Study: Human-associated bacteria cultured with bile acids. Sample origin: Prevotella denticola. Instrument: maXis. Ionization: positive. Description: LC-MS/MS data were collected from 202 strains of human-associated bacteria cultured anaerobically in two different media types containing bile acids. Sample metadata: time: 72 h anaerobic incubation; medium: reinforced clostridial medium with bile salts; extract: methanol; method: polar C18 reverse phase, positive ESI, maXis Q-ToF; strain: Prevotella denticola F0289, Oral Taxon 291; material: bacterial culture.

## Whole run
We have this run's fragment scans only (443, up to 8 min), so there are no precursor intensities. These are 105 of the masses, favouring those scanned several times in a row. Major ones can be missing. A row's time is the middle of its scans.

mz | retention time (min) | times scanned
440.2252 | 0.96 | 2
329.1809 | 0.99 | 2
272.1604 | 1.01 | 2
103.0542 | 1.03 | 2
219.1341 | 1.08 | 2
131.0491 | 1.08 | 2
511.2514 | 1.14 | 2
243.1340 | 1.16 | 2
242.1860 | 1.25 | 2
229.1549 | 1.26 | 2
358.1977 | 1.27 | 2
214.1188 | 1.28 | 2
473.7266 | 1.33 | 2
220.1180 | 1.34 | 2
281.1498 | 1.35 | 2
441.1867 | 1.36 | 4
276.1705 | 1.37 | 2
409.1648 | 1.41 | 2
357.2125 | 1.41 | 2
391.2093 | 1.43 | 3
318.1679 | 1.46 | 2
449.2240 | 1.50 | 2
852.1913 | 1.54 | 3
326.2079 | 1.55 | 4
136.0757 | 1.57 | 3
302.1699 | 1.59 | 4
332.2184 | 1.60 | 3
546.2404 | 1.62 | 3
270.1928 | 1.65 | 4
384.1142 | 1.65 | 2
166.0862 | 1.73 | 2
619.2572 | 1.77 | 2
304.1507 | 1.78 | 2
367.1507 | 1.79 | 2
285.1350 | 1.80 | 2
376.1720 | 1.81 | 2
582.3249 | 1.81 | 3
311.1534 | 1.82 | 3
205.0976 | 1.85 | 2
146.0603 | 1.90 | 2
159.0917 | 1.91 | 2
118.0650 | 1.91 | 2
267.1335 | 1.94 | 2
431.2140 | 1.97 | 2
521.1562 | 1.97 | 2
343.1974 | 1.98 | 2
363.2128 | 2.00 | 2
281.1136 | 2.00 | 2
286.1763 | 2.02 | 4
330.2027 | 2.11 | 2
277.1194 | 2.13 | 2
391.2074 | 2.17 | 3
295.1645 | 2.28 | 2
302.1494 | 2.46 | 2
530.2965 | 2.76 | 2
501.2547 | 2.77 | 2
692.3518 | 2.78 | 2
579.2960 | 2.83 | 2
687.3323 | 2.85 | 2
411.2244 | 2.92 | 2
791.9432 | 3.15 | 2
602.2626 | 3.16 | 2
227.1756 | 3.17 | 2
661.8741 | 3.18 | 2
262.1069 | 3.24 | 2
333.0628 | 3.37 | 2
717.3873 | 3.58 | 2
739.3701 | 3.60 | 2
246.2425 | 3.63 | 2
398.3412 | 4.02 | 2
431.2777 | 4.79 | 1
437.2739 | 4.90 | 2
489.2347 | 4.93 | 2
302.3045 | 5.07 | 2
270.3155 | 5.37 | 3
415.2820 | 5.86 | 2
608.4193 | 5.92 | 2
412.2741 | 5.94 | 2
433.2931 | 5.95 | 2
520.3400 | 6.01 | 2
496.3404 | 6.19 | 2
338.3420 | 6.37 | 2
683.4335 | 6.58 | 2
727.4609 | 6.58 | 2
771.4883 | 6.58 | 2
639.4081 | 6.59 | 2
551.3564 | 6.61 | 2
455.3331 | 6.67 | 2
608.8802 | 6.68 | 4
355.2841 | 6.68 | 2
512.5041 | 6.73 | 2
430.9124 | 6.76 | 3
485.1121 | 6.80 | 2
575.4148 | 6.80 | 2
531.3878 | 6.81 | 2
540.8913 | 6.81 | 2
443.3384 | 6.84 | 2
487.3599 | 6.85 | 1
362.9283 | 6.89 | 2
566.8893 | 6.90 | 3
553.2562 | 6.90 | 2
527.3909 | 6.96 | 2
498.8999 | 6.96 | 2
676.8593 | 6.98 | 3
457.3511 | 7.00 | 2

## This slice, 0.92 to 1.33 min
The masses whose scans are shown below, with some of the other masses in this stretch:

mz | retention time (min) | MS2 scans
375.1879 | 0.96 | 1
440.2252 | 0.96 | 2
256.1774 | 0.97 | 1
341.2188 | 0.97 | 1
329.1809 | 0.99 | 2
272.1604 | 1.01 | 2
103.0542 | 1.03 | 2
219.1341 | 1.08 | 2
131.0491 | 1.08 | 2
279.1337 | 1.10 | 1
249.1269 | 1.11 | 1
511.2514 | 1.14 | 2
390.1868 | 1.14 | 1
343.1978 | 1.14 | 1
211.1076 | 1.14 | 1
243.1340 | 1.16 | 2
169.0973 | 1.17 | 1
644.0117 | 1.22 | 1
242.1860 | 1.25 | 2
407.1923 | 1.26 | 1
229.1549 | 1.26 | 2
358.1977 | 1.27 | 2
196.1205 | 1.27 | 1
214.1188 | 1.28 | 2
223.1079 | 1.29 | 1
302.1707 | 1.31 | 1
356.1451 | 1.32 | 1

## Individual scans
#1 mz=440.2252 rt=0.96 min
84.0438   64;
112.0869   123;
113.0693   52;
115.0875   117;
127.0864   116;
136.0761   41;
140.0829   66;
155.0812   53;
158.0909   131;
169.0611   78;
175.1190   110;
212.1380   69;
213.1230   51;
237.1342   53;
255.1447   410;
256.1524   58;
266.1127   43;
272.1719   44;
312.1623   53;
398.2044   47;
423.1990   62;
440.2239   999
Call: Ion C18H30N7O6+, likely [M+H]+ of C18H29N7O6; structure open.
Ranked candidates for C18H29N7O6 [M+H]+: N=C(N)NCCCC(NC(=O)C1CCCN1C(=O)CNC(=O)C1CCC(=O)N1)C(=O)O (in silico), p=0.16; something else, p=0.84

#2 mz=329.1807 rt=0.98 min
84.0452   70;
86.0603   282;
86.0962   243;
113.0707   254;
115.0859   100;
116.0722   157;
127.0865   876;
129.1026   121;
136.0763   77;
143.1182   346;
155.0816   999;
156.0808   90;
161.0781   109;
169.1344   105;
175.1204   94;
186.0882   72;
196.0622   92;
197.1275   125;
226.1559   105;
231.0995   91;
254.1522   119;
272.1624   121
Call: Assigned product ions: 155.0816 C7H11N2O2+, 127.0865 C6H11N2O+. Ion C14H25N4O5+, likely [M+H]+ of C14H24N4O5; structure open.
Ranked candidates for C14H24N4O5 [M+H]+: CC(C)C(NC(=O)C1CCCN1C(=O)CN)C(=O)NCC(=O)O (in silico), p=0.13; something else, p=0.87

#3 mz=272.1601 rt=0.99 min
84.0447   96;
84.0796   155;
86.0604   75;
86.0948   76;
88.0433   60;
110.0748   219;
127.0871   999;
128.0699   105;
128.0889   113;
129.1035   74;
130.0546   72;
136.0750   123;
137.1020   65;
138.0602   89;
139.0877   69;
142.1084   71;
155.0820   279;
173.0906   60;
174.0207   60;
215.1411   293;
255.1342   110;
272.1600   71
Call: Mass differences fit NH3 to 255.1342. Composition C12H22N3O4+; not identified further. A better scan would help confirm this.
Ranked candidates for C12H21N3O4 [M+H]+: Gly-Pro-Val, CC(C)C(NC(=O)C1CCCN1C(=O)CN)C(=O)O, p=0.20; something else, p=0.80

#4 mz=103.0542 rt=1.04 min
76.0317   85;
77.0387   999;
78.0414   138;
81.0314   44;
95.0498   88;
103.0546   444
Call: Composition C8H7+; not identified further.

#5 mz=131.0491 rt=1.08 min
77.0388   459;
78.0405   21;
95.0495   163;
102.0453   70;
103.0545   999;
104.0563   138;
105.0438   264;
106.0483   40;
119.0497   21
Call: Mass differences fit CO to 103.0545. Composition C9H7O+; not identified further. A better scan would help confirm this.

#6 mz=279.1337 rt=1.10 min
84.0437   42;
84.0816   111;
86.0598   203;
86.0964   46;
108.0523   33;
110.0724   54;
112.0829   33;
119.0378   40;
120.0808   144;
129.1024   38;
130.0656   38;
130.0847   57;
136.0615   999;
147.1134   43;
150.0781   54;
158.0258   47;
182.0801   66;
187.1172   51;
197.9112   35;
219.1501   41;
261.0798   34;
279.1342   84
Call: Best ion formula, uncertain: C14H19N2O4+. A better scan would help confirm this.

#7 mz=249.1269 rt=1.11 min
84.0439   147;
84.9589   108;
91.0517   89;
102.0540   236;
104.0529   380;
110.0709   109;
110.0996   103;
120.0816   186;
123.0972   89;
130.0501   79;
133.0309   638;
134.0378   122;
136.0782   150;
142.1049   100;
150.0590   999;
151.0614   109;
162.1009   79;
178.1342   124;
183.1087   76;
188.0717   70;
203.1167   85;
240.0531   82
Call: Ion C10H21N2O3S+, likely [M+H]+ of C10H20N2O3S; structure open. Class: Carboxylic acids and derivatives.
Ranked candidates for C10H20N2O3S [M+H]+: 2-(butan-2-ylcarbamoylamino)-4-methylsulfanylbutanoic acid, CCC(C)NC(=O)NC(CCSC)C(=O)O, p=0.12; CCNCCC(=O)NC(CCSC)C(=O)O, p=0.06; CSCCC(NC(=O)NCC(C)C)C(=O)O, p=0.04; 2-(butylcarbamoylamino)-4-methylsulfanylbutanoic acid, CCCCNC(=O)NC(CCSC)C(=O)O, p=0.04; something else, p=0.74

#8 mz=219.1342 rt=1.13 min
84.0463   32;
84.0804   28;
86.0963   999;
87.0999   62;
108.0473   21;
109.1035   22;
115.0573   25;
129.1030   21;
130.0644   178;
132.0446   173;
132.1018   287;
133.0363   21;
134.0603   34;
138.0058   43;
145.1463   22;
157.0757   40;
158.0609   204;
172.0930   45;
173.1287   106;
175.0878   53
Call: Assigned ions: 132.1018 C6H14NO2+, 130.0644 C9H8N+, 86.0963 C5H12N+. Ion C9H19N2O4+, likely [M+H]+ of C9H18N2O4; structure open. Class: Carboxylic acids and derivatives.

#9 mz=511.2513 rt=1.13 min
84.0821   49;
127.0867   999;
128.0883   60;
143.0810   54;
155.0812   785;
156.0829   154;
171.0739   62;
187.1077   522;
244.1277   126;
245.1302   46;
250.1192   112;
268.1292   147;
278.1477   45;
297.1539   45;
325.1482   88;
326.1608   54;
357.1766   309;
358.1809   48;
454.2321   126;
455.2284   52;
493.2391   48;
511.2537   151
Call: Peaks explained: 187.1077 C8H15N2O3+, 155.0812 C7H11N2O2+, 127.0867 C6H11N2O+. [M+H]+ of C22H34N6O8; a weak lead is CC(NC(=O)C1CCCN1C(=O)CNC(=O)C1CC(O)CN1C(=O)C1CCCN1C(=O)CN)C(=O)O or something close to it. Class: Polypeptides.

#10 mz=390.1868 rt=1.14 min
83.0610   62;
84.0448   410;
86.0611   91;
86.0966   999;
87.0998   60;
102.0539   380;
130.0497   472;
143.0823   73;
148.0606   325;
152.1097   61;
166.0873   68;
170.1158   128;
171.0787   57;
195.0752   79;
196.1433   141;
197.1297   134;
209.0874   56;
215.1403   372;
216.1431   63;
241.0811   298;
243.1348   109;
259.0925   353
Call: [M+H]+ of C16H27N3O8; a weak lead is Leu-Glu-Glu, CC(C)CC(N)C(=O)NC(CCC(=O)O)C(=O)NC(CCC(=O)O)C(=O)O or something close to it.
Ranked candidates for C16H27N3O8 [M+H]+: Leu-Glu-Glu, CC(C)CC(N)C(=O)NC(CCC(=O)O)C(=O)NC(CCC(=O)O)C(=O)O, p=0.40; Ile-Glu-Glu, CCC(C)C(N)C(=O)NC(CCC(=O)O)C(=O)NC(CCC(=O)O)C(=O)O, p=0.06; something else, p=0.54

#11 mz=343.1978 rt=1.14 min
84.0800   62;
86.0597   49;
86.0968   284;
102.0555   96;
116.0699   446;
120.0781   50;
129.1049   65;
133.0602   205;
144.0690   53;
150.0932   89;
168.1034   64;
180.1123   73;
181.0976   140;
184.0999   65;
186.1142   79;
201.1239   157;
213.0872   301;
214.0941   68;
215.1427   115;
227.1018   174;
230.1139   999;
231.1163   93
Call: Low-mass fragments fit 116.0699 C5H10NO2+, 102.0555 C4H8NO2+, 86.0968 C5H12N+, 84.0800 C5H10N+. Possible markers: 86.0968 (leucine or isoleucine immonium). Ranked ion formulas (unconfirmed): C15H27N4O5+, score 0.24.

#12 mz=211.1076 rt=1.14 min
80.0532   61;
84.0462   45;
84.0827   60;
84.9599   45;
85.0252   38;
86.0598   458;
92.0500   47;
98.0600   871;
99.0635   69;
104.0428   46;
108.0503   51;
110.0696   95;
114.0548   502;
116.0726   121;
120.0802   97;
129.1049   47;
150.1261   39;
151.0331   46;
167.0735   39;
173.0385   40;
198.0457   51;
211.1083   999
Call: Ion C10H15N2O3+, likely [M+H]+ of C10H14N2O3; structure open. A better scan would help confirm this.
Ranked candidates for C10H14N2O3 [M+H]+: Cyclic-Pro-hyp, O=C1C2CC(O)CN2C(=O)C2CCCN12, p=0.12; something else, p=0.88

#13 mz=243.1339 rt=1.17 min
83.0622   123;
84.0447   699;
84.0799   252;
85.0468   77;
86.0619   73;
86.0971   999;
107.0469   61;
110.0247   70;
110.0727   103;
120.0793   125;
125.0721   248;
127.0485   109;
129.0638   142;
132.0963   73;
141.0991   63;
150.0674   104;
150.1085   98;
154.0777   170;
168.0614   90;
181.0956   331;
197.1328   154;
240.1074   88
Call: Fragment formulas: 86.0971 C5H12N+, 84.0799 C5H10N+, 84.0447 C4H6NO+. Ion C11H19N2O4+, likely [M+H]+ of C11H18N2O4; structure open.
Ranked candidates for C11H18N2O4 [M+H]+: Pyroglutamylleucine, CC(C)CC(NC(=O)C1CCC(=O)N1)C(=O)O, p=0.14; PyroglutamylIsoleucine, CCC(C)C(NC(=O)C1CCC(=O)N1)C(=O)O, p=0.06; something else, p=0.80

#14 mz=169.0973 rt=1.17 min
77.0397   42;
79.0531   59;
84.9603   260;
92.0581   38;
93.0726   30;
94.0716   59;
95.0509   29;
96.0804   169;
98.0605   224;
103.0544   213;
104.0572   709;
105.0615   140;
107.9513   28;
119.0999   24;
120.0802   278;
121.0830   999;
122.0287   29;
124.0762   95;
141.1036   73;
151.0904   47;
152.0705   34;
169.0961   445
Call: Best ion formula, uncertain: C8H13N2O2+.

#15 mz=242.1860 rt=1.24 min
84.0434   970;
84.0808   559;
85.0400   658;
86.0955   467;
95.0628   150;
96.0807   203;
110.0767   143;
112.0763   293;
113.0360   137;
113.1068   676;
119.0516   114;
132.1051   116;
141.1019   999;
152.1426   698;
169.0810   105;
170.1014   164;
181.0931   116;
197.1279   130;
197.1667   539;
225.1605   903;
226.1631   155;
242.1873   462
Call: Mass differences fit NH3 to 225.1605, C2H7N to 197.1279. Ion C12H24N3O2+, likely [M+H]+ of C12H23N3O2; structure open.

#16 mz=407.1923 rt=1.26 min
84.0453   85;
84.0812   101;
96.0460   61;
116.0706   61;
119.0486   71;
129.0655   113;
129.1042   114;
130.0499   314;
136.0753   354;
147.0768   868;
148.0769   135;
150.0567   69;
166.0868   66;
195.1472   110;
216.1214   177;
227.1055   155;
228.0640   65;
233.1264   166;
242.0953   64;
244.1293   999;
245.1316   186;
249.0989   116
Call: Assigned ions: 244.1293 C10H18N3O4+, 147.0768 C5H11N2O3+, 136.0753 C8H10NO+. Ion C19H27N4O6+, likely [M+H]+ of C19H26N4O6; structure open.
Ranked candidates for C19H26N4O6 [M+H]+: Tyr-Pro-Gln, NC(=O)CCC(NC(=O)C1CCCN1C(=O)C(N)Cc1ccc(O)cc1)C(=O)O, p=0.35; Pro-Tyr-Gln, NC(=O)CCC(NC(=O)C(Cc1ccc(O)cc1)NC(=O)C1CCCN1)C(=O)O, p=0.07; something else, p=0.58

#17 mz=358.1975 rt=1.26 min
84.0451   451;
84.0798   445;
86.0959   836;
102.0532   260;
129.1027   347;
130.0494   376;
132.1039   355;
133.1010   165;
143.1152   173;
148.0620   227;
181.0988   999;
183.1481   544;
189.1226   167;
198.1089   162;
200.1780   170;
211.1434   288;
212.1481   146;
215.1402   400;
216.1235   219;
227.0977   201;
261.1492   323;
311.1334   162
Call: Fragment formulas: 215.1402 C10H19N2O3+, 183.1481 C10H19N2O+, 130.0494 C5H8NO3+, 86.0959 C5H12N+, 84.0798 C5H10N+, 84.0451 C4H6NO+. Best ion formula, uncertain: C16H28N3O6+.
Ranked candidates for C16H27N3O6 [M+H]+: Pro-Ile-Glu, CCC(C)C(NC(=O)C1CCCN1)C(=O)NC(CCC(=O)O)C(=O)O, p=0.13; Leu-Pro-Glu, CC(C)CC(N)C(=O)N1CCCC1C(=O)NC(CCC(=O)O)C(=O)O, p=0.08; Ile-Pro-Glu, CCC(C)C(N)C(=O)N1CCCC1C(=O)NC(CCC(=O)O)C(=O)O, p=0.07; Pro-Glu-Ile, CCC(C)C(NC(=O)C(CCC(=O)O)NC(=O)C1CCCN1)C(=O)O, p=0.07; something else, p=0.65

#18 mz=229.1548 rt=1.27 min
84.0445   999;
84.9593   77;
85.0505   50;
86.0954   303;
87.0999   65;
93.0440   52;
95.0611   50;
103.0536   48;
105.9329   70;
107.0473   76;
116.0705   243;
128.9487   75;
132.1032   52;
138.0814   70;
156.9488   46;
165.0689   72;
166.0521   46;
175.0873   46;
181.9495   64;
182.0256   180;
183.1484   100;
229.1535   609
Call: Ion C11H21N2O3+, likely [M+H]+ of C11H20N2O3; structure open. Class: Carboxylic acids and derivatives.

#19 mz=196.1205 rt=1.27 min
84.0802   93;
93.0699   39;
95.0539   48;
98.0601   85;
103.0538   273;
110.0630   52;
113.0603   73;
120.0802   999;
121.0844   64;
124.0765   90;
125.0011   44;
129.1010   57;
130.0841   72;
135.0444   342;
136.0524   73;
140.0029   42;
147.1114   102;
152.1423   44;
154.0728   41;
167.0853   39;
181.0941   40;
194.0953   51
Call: Low-mass fragments fit 124.0765 C7H10NO+, 120.0802 C8H10N+. Possible markers: 120.0802 (phenylalanine immonium).

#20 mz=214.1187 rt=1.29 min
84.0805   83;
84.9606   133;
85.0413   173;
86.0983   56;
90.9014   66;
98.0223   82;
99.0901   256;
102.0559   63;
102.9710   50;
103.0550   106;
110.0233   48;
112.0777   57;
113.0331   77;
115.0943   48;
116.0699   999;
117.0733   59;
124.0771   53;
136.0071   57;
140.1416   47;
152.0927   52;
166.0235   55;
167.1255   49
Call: Best ion formula, uncertain: C9H16N3O3+.

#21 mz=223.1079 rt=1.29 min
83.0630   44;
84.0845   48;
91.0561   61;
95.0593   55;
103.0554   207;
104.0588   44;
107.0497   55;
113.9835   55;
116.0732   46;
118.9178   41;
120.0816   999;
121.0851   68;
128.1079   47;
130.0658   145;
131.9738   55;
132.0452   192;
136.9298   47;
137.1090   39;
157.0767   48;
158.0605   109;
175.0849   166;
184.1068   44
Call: Mass differences fit C3H9NO2 to 132.0452. Assigned ions: 132.0452 C8H6NO+, 120.0816 C8H10N+. Ion C11H15N2O3+, likely [M+H]+ of C11H14N2O3; structure open. Class: Carboxylic acids and derivatives.

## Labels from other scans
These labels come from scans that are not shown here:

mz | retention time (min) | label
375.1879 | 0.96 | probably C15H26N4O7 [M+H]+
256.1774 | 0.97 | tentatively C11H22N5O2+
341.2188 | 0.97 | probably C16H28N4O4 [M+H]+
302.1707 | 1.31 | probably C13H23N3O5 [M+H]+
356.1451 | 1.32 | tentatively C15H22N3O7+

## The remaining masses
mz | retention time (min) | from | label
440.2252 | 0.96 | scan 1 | probably C18H29N7O6 [M+H]+
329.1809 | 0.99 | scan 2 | probably C14H24N4O5 [M+H]+
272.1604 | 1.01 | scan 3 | probably C12H22N3O4+
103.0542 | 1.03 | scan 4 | C8H7+
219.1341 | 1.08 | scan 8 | probably C9H18N2O4 [M+H]+
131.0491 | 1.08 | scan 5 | probably C9H7O+
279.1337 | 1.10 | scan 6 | tentatively C14H19N2O4+
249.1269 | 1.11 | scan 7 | probably C10H20N2O3S [M+H]+
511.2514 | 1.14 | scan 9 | tentatively CC(NC(=O)C1CCCN1C(=O)CNC(=O)C1CC(O)CN1C(=O)C1CCCN1C(=O)CN)C(=O)O or an isomer, C22H34N6O8 [M+H]+
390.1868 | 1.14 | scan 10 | tentatively Leu-Glu-Glu or an isomer, C16H27N3O8 [M+H]+
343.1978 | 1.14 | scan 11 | unknown
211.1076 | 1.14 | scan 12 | probably C10H14N2O3 [M+H]+
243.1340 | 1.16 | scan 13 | probably C11H18N2O4 [M+H]+
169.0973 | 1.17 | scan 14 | tentatively C8H13N2O2+
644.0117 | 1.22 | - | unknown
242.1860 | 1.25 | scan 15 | probably C12H23N3O2 [M+H]+
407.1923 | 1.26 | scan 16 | probably C19H26N4O6 [M+H]+
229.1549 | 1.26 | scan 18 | probably C11H20N2O3 [M+H]+
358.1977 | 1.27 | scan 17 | tentatively C16H28N3O6+
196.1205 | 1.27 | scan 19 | unknown
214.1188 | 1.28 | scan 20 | tentatively C9H16N3O3+
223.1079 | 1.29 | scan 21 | probably C11H14N2O3 [M+H]+